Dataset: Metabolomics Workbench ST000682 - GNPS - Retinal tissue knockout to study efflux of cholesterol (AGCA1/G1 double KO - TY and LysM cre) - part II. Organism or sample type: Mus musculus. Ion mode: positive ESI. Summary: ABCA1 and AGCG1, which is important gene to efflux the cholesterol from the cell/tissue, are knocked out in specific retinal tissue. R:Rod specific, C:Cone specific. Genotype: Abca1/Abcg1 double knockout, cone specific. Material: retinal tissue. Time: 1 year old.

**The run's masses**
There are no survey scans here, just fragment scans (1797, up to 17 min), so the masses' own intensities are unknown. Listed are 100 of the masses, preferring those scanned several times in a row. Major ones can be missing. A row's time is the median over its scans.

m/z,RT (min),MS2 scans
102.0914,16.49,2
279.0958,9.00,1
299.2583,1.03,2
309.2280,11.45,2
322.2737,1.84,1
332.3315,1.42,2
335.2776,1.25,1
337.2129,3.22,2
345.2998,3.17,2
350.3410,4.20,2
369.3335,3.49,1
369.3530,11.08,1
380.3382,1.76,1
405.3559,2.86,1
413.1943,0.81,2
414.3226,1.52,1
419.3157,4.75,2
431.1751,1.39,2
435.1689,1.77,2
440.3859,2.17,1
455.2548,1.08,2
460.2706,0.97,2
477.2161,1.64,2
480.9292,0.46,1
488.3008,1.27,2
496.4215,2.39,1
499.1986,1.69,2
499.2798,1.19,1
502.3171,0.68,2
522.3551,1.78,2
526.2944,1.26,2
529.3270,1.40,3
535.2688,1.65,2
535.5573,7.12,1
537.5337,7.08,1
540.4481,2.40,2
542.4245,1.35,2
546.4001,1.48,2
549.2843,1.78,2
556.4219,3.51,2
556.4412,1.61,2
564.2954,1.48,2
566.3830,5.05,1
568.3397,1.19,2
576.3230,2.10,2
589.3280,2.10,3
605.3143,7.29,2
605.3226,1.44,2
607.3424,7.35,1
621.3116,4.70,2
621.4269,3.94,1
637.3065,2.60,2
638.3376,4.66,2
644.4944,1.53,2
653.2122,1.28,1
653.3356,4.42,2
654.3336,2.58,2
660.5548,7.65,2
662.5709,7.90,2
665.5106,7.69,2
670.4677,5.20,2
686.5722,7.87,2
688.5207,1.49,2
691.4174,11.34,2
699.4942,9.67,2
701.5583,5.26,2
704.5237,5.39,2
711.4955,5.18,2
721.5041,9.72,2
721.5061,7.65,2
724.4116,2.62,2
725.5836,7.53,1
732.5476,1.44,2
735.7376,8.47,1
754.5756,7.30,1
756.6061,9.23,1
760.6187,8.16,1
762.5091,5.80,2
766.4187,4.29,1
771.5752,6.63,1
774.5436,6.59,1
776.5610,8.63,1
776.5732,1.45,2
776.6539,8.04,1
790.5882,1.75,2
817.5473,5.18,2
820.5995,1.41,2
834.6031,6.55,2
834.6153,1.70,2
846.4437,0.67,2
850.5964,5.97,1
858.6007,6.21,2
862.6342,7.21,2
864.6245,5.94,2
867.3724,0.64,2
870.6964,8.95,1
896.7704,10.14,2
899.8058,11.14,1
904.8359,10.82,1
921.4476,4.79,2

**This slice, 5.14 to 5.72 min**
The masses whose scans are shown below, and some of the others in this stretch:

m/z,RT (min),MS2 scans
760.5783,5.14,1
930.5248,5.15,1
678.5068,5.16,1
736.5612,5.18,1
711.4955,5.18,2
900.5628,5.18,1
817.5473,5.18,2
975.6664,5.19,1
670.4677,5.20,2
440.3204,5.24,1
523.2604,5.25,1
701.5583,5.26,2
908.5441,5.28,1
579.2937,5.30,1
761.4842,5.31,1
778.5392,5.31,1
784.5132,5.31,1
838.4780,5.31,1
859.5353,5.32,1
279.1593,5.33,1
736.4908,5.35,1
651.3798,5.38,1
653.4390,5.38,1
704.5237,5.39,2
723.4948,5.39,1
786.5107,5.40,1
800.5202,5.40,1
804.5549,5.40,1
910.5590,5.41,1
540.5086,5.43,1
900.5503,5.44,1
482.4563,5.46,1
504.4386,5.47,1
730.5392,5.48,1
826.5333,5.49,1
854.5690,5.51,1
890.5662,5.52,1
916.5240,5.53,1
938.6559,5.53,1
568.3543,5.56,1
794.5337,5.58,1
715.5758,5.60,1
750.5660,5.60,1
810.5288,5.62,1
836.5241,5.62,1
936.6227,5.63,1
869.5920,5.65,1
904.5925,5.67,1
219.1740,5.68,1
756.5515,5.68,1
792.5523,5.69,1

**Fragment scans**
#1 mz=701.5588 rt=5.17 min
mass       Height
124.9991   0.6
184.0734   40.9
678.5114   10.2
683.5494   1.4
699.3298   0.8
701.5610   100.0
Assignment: Fragments are those of a sphingomyelin. Mass fits SM 34:2;O2, C39H77N2O6P, as [M+H]+. Sum composition; the individual chains are not resolved.
Assigned peaks: 701.5610 C39H78N2O6P+ (precursor); 184.0734 C5H15NO4P+

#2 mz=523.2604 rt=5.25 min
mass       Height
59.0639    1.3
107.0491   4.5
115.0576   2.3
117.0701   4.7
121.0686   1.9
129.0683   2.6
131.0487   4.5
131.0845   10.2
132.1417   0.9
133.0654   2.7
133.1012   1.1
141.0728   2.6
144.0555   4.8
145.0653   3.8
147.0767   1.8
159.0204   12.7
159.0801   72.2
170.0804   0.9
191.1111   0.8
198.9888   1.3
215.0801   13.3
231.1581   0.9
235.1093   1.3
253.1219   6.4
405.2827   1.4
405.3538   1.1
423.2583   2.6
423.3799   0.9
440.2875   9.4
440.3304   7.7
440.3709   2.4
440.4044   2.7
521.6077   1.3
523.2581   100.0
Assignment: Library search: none. No formula scored well. Small ions: 144.0555 C8H6N3+, 117.0701 C9H9+.

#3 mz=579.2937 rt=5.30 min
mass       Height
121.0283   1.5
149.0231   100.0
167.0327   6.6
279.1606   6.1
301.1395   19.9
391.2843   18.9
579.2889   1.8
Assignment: Ion formula C32H44NaO8+; adduct and structure open. Estimated probability 0.97. Likely class: Benzene and substituted derivatives.
Assigned peaks: 579.2889 C32H44NaO8+ (precursor); 301.1395 C16H22NaO4+; 279.1606 C16H23O4+; 149.0231 C8H5O3+

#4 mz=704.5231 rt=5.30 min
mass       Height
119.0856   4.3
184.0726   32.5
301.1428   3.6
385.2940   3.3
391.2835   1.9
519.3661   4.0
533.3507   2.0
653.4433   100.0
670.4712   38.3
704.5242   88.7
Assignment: Ion formula C38H75NO8P+; adduct and structure open. A better scan would help confirm this. Much of the strong signal is not assigned to this ion.

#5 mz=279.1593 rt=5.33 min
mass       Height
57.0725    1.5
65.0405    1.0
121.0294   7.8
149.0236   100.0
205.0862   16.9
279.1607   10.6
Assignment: Tentatively Dibutyl phthalate, CCCCOC(=O)c1ccccc1C(=O)OCCCC or a related isomer (C16H22O4, [M+H]+). Estimated probability 0.52. Likely class: Benzene and substituted derivatives.
Assigned peaks: 279.1607 C16H23O4+ (precursor); 205.0862 C12H13O3+ (loss of C4H10O); 149.0236 C8H5O3+; 121.0294 C7H5O2+

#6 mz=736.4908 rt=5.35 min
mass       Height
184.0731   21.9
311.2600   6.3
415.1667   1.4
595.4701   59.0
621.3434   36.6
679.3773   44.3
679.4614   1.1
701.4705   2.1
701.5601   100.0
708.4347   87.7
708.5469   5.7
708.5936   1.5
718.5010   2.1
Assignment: Ion formula probably C41H71NO8P+.

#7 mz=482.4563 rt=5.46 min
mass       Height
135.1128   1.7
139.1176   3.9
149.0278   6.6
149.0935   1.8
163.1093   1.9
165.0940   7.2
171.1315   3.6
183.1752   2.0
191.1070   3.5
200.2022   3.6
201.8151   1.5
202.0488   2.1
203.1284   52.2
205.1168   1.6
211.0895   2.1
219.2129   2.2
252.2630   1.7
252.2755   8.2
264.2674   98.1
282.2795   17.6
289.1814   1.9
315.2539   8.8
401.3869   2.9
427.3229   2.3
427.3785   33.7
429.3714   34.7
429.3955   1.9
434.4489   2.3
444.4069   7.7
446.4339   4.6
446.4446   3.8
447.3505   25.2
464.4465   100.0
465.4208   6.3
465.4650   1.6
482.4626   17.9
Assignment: Cer 18:1;O2/12:0, C30H59NO3, [M+H]+; ceramide by its class-specific fragments. Double-bond positions are not determined.
Assigned peaks: 482.4626 C30H60NO3+ (precursor); 464.4465 C30H58NO2+ (loss of H2O); 446.4339 C30H56NO+ (loss of 2 H2O); 282.2795 C18H36NO+; 264.2674 C18H34N+

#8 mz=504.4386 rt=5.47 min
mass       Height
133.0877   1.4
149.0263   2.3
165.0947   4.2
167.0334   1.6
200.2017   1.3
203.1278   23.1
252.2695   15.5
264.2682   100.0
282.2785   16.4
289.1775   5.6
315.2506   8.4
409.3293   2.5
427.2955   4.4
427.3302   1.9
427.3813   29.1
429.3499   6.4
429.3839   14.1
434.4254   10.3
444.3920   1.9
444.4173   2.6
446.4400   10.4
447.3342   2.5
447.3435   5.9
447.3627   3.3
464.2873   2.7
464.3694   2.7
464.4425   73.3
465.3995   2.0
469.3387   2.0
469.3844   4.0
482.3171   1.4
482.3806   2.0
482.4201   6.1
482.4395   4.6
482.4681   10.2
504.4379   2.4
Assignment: Comes out with scan 7, and the two masses fit one molecule, C30H59NO3, as [M+H]+ there and [M+Na]+ here. Tentatively the lipid Cer 30:1;O2 (C30H59NO3, [M+Na]+). Estimated probability 0.52.
Assigned peaks: 504.4379 C30H59NNaO3+ (precursor); 282.2785 C18H36NO+; 264.2682 C18H34N+; 252.2695 C17H34N+

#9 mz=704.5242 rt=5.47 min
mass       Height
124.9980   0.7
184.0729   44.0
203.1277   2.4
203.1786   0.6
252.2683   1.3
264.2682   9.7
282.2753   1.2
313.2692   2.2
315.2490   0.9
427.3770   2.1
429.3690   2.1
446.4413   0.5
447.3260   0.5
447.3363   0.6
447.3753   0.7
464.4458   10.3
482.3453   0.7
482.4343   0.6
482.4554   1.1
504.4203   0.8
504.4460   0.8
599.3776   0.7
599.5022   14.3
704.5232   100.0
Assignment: PC 30:1, C38H74NO8P, [M+H]+; phosphatidylcholine by its class-specific fragments. Only the total of carbons and double bonds is known.
Assigned peaks: 704.5232 C38H75NO8P+ (precursor); 464.4458 C30H58NO2+; 427.3770 C26H51O4+; 264.2682 C18H34N+; 203.1277 C10H19O4+; 184.0729 C5H15NO4P+

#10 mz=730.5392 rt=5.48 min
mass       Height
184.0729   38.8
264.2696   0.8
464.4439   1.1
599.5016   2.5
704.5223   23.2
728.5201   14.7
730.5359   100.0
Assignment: phosphatidylcholine; PC 32:2; C40H76NO8P; [M+H]+.
Assigned peaks: 730.5359 C40H77NO8P+ (precursor); 704.5223 C38H75NO8P+ (loss of C2H2); 599.5016 C39H67O4+; 184.0729 C5H15NO4P+

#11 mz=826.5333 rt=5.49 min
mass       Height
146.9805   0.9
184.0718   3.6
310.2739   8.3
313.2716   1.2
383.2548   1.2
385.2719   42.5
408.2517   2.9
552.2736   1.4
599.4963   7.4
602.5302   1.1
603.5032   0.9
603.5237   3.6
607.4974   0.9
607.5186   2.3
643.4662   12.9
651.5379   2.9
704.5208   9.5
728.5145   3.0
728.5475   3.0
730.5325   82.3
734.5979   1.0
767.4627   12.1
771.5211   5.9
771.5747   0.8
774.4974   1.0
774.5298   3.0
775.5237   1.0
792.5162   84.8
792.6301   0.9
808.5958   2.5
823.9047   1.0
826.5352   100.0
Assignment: Ion formula probably C46H78NNaO8P+. This ion alone may not settle the call. Estimated probability 0.56.
Assigned peaks: 826.5352 C46H78NNaO8P+ (precursor); 767.4627 C43H69NaO8P+ (loss of C3H9N); 730.5325 C45H74NNaO3P+ (loss of CH4O5); 310.2739 C19H36NO2+

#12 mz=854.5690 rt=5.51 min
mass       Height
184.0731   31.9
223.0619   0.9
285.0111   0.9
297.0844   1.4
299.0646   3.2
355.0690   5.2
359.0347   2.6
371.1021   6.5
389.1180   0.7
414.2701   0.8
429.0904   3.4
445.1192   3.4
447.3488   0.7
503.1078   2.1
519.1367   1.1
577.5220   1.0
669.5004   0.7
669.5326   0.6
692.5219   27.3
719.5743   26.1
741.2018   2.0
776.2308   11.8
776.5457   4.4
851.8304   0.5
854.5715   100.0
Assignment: PC 42:10, C50H80NO8P, [M+H]+; phosphatidylcholine by its class-specific fragments.
Assigned peaks: 854.5715 C50H81NO8P+ (precursor); 445.1192 C26H22O5P+; 371.1021 C20H20O5P+; 184.0731 C5H15NO4P+

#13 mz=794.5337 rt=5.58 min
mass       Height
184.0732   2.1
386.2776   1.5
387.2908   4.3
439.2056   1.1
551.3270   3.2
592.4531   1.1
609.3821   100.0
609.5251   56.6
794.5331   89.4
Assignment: Ion formula probably C44H77NO9P+. Estimated probability 0.63.
Assigned peaks: 794.5331 C44H77NO9P+ (precursor); 609.3821 C33H56NO7P+•; 387.2908 C25H39O3+

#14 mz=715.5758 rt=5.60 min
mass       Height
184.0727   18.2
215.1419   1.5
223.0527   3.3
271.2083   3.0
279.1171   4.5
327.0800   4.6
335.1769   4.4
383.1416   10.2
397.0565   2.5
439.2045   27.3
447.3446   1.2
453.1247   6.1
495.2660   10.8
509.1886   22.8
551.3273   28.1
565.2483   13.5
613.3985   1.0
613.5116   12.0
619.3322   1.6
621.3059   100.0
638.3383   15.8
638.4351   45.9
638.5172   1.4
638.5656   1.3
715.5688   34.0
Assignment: Ion formula probably C40H80N2O6P+. Much of the strong signal is not assigned to this ion.

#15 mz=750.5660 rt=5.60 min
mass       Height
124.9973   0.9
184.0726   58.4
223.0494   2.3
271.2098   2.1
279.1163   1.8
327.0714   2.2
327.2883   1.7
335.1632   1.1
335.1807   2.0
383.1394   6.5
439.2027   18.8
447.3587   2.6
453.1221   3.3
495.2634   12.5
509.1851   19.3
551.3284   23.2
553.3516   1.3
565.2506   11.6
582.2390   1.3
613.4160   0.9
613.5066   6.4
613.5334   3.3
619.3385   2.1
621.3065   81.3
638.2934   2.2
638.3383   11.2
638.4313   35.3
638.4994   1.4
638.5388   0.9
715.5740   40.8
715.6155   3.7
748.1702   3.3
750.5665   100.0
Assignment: Ion formula probably C40H81NO9P+. Much of the strong signal is not assigned to this ion.

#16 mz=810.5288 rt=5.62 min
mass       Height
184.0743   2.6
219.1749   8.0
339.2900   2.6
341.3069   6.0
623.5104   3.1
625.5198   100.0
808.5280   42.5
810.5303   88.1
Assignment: phosphatidylserine; PS 38:5; C44H76NO10P; [M+H]+. Sum composition; the individual chains are not resolved.
Assigned peaks: 341.3069 C21H41O3+; 219.1749 C15H23O+

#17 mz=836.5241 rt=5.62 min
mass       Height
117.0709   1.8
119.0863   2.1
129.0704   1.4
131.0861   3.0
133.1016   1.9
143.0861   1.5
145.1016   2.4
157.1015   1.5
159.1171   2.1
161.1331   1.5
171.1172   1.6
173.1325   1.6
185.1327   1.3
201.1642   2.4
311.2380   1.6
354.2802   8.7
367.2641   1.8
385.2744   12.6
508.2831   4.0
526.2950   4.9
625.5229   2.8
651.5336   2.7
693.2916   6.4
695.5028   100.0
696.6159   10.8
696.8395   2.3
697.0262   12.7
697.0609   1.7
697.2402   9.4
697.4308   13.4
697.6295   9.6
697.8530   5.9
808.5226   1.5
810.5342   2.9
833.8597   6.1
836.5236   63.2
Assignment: Level 3: PE 44:12 | C49H74NO8P | [M+H]+. Sum composition; the individual chains are not resolved.
Assigned peaks: 836.5236 C49H75NO8P+ (precursor); 695.5028 C47H67O4+; 508.2831 C27H43NO6P+; 385.2744 C25H37O3+; 354.2802 C24H36NO+

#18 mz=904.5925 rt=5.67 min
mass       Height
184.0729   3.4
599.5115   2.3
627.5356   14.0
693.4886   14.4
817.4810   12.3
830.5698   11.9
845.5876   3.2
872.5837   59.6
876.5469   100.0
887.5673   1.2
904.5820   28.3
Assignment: Ion formula probably C47H87NO13P+.

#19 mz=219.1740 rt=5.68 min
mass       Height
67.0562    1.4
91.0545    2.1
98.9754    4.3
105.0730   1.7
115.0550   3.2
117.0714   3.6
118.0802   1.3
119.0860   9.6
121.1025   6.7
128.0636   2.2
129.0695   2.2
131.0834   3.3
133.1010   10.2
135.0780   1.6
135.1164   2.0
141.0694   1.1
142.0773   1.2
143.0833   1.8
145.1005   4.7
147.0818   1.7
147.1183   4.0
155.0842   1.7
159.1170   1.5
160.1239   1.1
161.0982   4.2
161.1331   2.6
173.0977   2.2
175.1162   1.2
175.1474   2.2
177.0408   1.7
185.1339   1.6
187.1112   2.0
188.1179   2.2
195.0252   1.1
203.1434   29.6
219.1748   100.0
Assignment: Ion formula C15H23O+; adduct and structure open. Estimated probability 1.00.
Assigned peaks: 219.1748 C15H23O+ (precursor); 203.1434 C14H19O+ (loss of CH4); 175.1474 C13H19+ (loss of C2H4O); 161.1331 C12H17+ (loss of C3H6O); 159.1170 C12H15+ (loss of C3H8O); 145.1005 C11H13+ (loss of C4H10O); 135.1164 C10H15+ (loss of C5H8O); 133.1010 C10H13+ (loss of C5H10O); 119.0860 C9H11+; 115.0550 C9H7+; 91.0545 C7H7+

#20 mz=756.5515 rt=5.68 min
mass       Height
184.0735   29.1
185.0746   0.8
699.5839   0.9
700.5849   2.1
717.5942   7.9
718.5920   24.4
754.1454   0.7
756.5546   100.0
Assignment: Level 3: PC 34:3 | C42H78NO8P | [M+H]+.
Assigned peaks: 756.5546 C42H79NO8P+ (precursor); 184.0735 C5H15NO4P+

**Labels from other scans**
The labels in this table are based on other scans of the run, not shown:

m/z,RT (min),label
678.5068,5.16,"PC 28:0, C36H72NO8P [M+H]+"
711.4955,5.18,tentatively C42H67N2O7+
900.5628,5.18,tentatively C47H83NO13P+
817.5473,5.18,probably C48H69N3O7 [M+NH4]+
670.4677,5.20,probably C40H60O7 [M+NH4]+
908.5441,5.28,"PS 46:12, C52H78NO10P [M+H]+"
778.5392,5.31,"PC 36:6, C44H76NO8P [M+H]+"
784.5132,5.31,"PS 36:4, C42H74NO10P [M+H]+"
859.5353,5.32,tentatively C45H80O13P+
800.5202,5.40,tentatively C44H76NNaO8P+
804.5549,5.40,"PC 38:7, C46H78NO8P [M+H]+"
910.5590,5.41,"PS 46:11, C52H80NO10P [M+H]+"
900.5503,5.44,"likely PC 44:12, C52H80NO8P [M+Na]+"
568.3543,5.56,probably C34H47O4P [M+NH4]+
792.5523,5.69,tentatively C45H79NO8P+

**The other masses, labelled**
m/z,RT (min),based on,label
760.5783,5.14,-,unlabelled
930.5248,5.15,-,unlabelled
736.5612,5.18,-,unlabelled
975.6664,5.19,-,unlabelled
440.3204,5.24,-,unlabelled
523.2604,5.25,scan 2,unlabelled
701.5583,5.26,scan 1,"SM 34:2;O2, C39H77N2O6P [M+H]+"
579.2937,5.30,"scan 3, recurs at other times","C32H44NaO8+ (perhaps background, or a peak's tail)"
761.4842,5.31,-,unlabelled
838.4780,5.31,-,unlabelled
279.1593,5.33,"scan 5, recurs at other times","tentatively Dibutyl phthalate or an isomer, C16H22O4 [M+H]+, usually a lab contaminant (perhaps background, or a peak's tail)"
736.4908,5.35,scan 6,tentatively C41H71NO8P+
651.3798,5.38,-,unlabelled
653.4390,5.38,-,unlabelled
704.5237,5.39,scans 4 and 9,"PC 30:1, C38H74NO8P [M+H]+"
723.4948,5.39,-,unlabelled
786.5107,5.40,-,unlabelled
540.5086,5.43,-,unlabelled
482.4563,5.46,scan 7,"Cer 18:1;O2/12:0, C30H59NO3 [M+H]+"
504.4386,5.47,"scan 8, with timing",probably [M+Na]+ of the molecule that gives 482.4563 (Cer 18:1;O2/12:0)
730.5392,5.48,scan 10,"PC 32:2, C40H76NO8P [M+H]+"
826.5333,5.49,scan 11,tentatively C46H78NNaO8P+
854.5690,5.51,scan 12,"PC 42:10, C50H80NO8P [M+H]+"
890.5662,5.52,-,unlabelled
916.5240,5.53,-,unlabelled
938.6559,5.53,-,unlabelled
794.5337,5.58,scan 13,tentatively C44H77NO9P+
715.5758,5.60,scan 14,tentatively C40H80N2O6P+ (the spectrum may be mixed)
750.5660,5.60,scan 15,tentatively C40H81NO9P+ (the spectrum may be mixed)
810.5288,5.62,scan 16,"PS 38:5, C44H76NO10P [M+H]+"
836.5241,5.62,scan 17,"PE 44:12, C49H74NO8P [M+H]+"
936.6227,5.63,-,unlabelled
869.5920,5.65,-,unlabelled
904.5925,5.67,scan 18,tentatively C47H87NO13P+
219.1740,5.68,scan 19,C15H23O+
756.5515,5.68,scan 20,"PC 34:3, C42H78NO8P [M+H]+"

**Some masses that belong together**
- At 5.46 min, 2 masses probably come from one molecule, Cer 18:1;O2/12:0 (C30H59NO3): 482.4563 [M+H]+ and 504.4386 [M+Na]+.